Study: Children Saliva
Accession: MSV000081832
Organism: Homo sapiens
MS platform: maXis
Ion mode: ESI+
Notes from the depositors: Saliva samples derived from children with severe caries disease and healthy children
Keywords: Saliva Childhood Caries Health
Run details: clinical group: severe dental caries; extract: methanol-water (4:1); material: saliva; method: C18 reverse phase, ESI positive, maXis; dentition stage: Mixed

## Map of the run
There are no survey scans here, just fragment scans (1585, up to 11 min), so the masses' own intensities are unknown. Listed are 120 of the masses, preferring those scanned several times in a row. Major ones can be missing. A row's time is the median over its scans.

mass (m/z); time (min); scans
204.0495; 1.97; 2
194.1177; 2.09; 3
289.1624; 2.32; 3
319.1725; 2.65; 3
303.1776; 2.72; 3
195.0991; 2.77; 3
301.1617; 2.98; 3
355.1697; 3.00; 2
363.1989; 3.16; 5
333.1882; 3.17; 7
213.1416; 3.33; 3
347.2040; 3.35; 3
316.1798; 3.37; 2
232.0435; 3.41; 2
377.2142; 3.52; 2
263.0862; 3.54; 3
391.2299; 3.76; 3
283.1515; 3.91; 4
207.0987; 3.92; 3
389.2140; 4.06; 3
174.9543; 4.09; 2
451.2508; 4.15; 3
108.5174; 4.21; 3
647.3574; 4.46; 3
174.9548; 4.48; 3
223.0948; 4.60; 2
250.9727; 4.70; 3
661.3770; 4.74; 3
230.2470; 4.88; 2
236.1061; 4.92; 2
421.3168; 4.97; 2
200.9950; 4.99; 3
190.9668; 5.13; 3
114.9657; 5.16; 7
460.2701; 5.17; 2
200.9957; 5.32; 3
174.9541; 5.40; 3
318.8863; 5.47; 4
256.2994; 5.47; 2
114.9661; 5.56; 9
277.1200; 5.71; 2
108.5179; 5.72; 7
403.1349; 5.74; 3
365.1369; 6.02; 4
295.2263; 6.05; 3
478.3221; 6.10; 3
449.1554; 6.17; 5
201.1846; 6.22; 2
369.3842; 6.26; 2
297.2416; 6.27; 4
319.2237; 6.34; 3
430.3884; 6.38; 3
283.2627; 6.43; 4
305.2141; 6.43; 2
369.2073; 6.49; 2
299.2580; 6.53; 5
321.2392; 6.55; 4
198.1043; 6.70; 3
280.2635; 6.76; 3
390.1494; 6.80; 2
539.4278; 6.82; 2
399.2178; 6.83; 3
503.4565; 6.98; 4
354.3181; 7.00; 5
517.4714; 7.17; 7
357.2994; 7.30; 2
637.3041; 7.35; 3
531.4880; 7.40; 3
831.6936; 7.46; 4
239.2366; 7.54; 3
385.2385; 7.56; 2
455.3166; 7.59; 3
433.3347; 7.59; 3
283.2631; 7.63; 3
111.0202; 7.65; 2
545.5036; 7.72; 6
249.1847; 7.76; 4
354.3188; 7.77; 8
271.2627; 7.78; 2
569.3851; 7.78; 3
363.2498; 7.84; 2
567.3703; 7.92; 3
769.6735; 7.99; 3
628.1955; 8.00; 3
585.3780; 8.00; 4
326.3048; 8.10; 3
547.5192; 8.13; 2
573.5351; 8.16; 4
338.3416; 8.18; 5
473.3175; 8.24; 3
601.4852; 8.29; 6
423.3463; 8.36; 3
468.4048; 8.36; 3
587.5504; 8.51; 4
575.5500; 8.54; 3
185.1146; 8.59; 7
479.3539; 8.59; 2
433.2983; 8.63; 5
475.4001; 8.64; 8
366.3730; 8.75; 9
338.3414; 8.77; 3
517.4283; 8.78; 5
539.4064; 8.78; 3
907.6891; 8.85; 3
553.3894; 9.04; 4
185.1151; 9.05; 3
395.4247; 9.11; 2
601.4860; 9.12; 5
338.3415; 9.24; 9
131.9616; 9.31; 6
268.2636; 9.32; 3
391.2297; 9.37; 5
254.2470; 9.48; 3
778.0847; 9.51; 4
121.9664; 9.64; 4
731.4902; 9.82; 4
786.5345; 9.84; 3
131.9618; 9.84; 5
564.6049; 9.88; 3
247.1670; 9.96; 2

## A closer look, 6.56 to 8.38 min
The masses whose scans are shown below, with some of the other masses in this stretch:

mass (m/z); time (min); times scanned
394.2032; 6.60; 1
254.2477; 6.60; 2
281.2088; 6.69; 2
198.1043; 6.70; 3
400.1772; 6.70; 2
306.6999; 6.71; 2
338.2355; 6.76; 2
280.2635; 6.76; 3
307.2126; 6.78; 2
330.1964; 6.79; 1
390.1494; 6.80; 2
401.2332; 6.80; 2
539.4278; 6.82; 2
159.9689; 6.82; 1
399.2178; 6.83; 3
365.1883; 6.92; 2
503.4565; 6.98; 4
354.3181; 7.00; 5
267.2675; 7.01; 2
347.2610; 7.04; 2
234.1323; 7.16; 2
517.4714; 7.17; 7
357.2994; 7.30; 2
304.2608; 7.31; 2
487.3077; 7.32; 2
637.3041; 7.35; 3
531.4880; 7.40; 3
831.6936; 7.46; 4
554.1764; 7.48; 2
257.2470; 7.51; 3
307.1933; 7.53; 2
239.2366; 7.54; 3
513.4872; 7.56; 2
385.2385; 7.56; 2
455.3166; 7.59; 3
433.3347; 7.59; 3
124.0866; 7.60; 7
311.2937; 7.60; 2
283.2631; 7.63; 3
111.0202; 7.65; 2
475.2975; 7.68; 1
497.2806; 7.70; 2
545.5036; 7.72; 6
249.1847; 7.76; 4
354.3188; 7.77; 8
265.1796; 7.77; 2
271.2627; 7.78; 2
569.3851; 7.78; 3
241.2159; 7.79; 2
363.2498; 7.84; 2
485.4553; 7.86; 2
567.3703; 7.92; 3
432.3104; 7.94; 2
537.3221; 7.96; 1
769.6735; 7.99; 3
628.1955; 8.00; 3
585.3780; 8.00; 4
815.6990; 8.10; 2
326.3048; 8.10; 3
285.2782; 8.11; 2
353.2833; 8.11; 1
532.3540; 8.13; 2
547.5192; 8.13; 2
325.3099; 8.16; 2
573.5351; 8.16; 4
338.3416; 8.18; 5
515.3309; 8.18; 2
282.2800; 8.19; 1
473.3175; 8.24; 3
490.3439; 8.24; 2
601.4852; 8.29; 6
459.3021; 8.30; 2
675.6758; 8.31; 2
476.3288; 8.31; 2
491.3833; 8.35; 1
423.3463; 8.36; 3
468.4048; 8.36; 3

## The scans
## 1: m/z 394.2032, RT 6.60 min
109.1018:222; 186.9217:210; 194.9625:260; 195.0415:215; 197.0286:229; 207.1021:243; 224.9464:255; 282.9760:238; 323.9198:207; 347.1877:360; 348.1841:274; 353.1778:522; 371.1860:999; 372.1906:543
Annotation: Not annotated.

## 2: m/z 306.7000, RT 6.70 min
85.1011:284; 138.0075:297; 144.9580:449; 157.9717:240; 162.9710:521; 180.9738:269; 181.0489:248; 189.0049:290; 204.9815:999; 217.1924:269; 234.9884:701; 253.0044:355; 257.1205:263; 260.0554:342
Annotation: Unassigned.

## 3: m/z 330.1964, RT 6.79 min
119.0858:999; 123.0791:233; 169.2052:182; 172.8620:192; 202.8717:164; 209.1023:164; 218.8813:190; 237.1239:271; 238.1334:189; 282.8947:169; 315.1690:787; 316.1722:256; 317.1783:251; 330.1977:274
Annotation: Ion formula probably C22H24N3+. A better scan would help confirm this. Much of the strong signal is not assigned to this ion.

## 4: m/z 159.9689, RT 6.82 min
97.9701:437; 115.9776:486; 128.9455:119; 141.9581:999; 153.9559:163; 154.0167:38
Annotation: Reads as inorganic or metal-containing ion.

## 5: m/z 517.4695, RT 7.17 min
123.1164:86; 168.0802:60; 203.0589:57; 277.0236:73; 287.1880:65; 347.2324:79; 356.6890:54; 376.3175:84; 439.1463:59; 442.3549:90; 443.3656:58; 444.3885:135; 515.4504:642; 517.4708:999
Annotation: Not annotated.

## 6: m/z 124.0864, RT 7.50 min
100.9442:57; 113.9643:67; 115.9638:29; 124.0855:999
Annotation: Ion formula probably C6H10N3+. A better scan would help confirm this.

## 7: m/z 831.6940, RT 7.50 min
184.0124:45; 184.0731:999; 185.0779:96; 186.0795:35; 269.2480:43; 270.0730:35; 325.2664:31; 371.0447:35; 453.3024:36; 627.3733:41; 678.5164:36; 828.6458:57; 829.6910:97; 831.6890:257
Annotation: Fragments: 269.2480 C17H33O2+, 184.0731 C5H15NO4P+. Ion formula probably C47H96N2O7P+.

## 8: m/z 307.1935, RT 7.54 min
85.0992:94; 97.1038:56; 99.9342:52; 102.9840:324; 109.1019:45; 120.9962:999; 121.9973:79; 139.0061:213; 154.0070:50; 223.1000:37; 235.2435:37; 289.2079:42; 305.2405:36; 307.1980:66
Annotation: Candidate ion formulas, none certain: C15H31O4S+ 0.16.

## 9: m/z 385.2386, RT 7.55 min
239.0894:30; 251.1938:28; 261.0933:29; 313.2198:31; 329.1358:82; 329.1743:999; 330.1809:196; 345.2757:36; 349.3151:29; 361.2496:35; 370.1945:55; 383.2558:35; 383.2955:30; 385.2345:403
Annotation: Precursor loses C4H8 to 329.1743. Ion formula probably C24H33O4+. A better scan would help confirm this.

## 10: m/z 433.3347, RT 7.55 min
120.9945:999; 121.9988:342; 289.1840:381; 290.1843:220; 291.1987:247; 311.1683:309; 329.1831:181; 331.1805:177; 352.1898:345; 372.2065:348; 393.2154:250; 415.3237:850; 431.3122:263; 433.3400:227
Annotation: Precursor loses H2O to 415.3237. Ion formula probably C27H45O4+. The call may need more than this one scan. Much of the strong signal is not assigned to this ion.

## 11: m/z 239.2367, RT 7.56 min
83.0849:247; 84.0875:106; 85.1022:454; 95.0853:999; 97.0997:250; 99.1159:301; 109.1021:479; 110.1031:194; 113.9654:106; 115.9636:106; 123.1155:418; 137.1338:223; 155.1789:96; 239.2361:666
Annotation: Likely formula C16H32O2 ([M+H-H2O]+, ion C16H31O+). A better scan would help confirm this.
Possible structures for C16H32O2 [M+H-H2O]+ (probability): Palmitic acid, CCCCCCCCCCCCCCCC(=O)O, p=42%; 2,3-dimethyltetradecanoic acid, CCCCCCCCCCCC(C)C(C)C(=O)O, p=3%; none of these, p=55%

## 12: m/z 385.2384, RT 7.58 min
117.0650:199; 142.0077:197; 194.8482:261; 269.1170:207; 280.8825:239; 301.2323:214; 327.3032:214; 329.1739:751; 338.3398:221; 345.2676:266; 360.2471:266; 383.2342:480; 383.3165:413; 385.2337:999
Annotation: Precursor loses C4H8 to 329.1739.

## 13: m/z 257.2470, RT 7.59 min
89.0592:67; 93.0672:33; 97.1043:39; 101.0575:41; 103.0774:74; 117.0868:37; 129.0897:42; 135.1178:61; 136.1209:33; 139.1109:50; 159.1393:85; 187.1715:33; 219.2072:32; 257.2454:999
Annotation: Peaks explained: 139.1109 C9H15O+, 135.1178 C10H15+. Likely formula C16H32O2 ([M+H]+, ion C16H33O2+).

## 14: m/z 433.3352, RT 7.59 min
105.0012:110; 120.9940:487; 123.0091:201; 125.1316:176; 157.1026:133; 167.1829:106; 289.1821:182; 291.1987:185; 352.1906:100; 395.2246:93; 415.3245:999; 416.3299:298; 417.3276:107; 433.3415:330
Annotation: Precursor loses H2O to 415.3245.

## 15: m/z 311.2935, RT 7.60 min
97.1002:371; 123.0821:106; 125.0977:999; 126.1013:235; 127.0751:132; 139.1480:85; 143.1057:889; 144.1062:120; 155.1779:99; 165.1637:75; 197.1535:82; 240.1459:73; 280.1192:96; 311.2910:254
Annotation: Ion formula probably C20H39O2+. A better scan would help confirm this.

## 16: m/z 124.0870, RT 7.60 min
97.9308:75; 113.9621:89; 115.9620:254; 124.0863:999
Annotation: Likely formula C6H9N3 ([M+H]+, ion C6H10N3+).

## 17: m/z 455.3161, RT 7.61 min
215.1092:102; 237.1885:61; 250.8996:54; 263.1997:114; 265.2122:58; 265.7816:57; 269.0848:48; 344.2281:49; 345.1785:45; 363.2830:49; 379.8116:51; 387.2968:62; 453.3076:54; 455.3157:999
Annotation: Ion formula probably C29H43O4+. A better scan would help confirm this.

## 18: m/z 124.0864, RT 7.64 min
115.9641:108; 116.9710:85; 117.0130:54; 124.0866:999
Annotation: Ion formula probably C6H10N3+. A better scan would help confirm this.

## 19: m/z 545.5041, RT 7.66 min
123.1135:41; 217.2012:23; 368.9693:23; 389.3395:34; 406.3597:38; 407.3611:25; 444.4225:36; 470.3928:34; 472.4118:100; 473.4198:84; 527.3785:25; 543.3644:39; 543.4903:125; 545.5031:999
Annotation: Candidate ion formulas, none certain: C35H65N2O2+ 0.26.

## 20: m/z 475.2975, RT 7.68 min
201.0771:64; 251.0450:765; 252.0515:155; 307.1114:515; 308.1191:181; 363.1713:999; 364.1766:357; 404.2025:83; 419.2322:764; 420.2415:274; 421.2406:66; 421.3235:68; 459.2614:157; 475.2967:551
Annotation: Precursor loses C4H8 to 419.2322. Fragment formulas: 363.1713 C20H28O4P+, 251.0450 C12H12O4P+. Tentatively bis(2,4-ditert-butylphenyl) hydrogen phosphate, CC(C)(C)c1ccc(OP(=O)(O)Oc2ccc(C(C)(C)C)cc2C(C)(C)C)c(C(C)(C)C)c1 (C28H43O4P, [M+H]+).
Possible structures for C28H43O4P [M+H]+ (probability): bis(2,4-ditert-butylphenyl) hydrogen phosphate, CC(C)(C)c1ccc(OP(=O)(O)Oc2ccc(C(C)(C)C)cc2C(C)(C)C)c(C(C)(C)C)c1, p=54%; bis(3,5-ditert-butylphenyl) hydrogen phosphate, CC(C)(C)c1cc(OP(=O)(O)Oc2cc(C(C)(C)C)cc(C(C)(C)C)c2)cc(C(C)(C)C)c1, p=4%; none of these, p=42%

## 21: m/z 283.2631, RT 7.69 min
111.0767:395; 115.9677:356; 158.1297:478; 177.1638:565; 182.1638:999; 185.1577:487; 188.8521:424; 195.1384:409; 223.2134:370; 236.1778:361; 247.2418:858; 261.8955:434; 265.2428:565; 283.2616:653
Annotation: Precursor loses 2 H2O to 247.2418. Ion formula probably C18H35O2+. Much of the strong signal is not assigned to this ion.

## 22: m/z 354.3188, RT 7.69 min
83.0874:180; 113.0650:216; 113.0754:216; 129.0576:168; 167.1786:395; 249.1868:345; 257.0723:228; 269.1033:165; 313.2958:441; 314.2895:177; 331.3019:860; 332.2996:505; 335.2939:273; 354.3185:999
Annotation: Not annotated.

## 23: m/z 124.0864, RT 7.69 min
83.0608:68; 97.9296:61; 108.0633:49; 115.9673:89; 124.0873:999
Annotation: Ion formula probably C6H10N3+. A better scan would help confirm this.

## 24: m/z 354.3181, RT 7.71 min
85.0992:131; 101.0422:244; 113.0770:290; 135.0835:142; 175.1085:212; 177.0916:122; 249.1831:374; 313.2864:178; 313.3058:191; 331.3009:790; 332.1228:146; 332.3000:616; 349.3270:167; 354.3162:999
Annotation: Unknown.

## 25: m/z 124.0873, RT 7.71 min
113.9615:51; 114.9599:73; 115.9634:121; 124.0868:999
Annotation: Ion formula probably C6H10N3+.

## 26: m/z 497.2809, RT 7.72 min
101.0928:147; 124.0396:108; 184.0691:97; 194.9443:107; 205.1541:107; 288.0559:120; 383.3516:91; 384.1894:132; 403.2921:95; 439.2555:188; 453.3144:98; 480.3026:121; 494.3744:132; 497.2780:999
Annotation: Comes out with scan 20, and the two masses fit one molecule, C28H43O4P, as [M+H]+ there and [M+Na]+ here. The ion is then C28H43NaO4P+.

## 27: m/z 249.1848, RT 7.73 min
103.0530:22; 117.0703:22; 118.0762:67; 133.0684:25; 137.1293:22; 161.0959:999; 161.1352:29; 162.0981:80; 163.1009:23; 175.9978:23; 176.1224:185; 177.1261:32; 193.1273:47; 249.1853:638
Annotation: Composition C16H25O2+; not identified further. A better scan would help confirm this.

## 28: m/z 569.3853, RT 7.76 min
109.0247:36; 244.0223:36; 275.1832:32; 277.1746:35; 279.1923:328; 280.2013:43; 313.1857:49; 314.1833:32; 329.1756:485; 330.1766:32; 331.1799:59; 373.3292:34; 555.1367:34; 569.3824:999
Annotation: Ion formula probably C35H53O6+. A better scan would help confirm this.
Possible structures for C35H52O6 [M+H]+ (probability): CC(C)=CCCC1(C)C(CC=C(C)C)CC2(CC=C(C)C)C(=O)C3=C(OC(C(C)(C)O)C3O)C1(C(=O)C(C)C)C2=O, p=21%; CC(C)=CCCC1(C)C(CC=C(C)C)CC2(CC=C(C)C)C(=O)C1(C(=O)C(C)C)C(=O)C1=C2OC(C(C)(C)O)C1O, p=4%; none of these, p=75%

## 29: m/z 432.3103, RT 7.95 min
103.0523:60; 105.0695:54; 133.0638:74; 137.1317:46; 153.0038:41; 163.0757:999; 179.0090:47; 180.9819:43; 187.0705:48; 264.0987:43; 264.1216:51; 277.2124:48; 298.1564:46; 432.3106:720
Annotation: Fragments: 163.0757 C10H11O2+, 133.0638 C9H9O+, 105.0695 C8H9+. Ion formula probably C26H42NO4+.

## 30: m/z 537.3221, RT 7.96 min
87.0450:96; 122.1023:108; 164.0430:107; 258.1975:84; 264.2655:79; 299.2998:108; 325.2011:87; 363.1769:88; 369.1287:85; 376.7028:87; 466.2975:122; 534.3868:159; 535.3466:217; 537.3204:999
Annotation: No annotation.

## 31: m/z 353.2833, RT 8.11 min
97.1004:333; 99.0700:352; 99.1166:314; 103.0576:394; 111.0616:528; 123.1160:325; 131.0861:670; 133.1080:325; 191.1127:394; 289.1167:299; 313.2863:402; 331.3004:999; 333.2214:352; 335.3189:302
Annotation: No annotation.

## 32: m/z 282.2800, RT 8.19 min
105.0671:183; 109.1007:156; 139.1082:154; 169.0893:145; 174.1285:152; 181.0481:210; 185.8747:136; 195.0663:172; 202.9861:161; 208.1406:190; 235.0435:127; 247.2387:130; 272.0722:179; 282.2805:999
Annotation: Ion formula probably C18H36NO+. A better scan would help confirm this. Much of the strong signal is not assigned to this ion.

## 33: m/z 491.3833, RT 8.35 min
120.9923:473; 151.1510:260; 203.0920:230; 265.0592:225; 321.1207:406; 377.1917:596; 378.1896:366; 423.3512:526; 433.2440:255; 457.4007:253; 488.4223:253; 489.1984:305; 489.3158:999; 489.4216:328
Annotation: No annotation.

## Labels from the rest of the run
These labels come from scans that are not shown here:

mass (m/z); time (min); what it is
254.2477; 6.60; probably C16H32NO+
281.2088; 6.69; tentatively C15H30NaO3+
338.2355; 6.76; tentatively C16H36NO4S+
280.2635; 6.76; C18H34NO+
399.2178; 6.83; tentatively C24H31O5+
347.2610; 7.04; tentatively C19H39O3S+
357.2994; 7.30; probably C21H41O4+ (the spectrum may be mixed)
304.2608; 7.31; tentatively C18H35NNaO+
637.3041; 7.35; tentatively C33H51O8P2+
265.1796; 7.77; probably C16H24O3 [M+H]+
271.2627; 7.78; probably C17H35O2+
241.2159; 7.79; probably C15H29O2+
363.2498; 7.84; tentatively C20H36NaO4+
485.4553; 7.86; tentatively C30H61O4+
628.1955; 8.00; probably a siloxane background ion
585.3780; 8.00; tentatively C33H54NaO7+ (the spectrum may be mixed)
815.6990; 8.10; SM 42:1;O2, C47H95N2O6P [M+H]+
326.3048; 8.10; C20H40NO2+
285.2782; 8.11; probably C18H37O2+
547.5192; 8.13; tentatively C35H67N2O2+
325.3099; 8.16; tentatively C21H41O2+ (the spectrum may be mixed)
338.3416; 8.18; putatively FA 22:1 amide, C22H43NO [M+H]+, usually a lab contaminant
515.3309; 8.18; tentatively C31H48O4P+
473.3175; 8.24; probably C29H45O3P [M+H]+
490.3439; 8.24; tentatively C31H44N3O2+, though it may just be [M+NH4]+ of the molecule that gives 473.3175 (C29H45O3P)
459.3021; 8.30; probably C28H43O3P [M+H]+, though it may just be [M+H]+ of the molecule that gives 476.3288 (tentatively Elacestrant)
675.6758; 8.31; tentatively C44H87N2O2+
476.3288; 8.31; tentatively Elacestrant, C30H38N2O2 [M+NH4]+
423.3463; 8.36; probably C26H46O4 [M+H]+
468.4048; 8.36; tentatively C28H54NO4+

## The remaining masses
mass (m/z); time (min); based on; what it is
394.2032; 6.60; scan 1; not assigned
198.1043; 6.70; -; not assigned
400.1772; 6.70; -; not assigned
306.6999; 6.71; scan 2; not assigned
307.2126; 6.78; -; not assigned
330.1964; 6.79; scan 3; tentatively C22H24N3+ (the spectrum may be mixed)
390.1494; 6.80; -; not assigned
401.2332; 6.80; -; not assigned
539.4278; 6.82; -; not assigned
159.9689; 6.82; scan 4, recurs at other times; probably an inorganic or metal-containing ion (perhaps background, or a peak's tail)
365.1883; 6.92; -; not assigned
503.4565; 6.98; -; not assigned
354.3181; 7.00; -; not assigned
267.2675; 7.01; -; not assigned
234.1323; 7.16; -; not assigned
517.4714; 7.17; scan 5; not assigned
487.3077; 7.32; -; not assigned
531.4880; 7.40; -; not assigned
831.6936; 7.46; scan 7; tentatively C47H96N2O7P+
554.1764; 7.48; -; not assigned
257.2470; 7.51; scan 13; probably C16H32O2 [M+H]+
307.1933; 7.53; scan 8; not assigned
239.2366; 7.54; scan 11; probably C16H32O2 [M+H-H2O]+
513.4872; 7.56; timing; probably [2M+H]+ of the molecule that gives 257.2470 (C16H32O2)
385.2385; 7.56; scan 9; tentatively C24H33O4+
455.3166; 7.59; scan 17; tentatively C29H43O4+
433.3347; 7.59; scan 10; tentatively C27H45O4+ (the spectrum may be mixed)
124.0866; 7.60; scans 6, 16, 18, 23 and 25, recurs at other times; probably C6H9N3 [M+H]+ (perhaps background, or a peak's tail)
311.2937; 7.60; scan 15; tentatively C20H39O2+
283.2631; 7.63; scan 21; tentatively C18H35O2+ (the spectrum may be mixed)
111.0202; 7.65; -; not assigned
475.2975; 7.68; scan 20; tentatively bis(2,4-ditert-butylphenyl) hydrogen phosphate, C28H43O4P [M+H]+, usually a lab contaminant
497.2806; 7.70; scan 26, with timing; probably [M+Na]+ of the molecule that gives 475.2975 (C28H43O4P), usually a lab contaminant
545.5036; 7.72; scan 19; not assigned
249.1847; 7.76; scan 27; probably C16H25O2+
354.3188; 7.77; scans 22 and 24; not assigned
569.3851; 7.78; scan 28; tentatively C35H53O6+
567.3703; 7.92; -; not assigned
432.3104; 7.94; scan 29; tentatively C26H42NO4+
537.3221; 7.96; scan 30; not assigned
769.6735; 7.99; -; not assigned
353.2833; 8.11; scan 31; not assigned
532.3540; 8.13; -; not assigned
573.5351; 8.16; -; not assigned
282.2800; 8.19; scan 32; tentatively C18H36NO+ (the spectrum may be mixed)
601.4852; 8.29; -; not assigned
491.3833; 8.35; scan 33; not assigned

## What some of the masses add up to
- At 7.51 min, 2 masses probably come from one molecule, C16H32O2: 257.2470 [M+H]+ and 513.4872 [2M+H]+.
- At 7.68 min, 2 masses probably come from one molecule, tentatively bis(2,4-ditert-butylphenyl) hydrogen phosphate (C28H43O4P), usually a lab contaminant: 475.2975 [M+H]+ and 497.2806 [M+Na]+.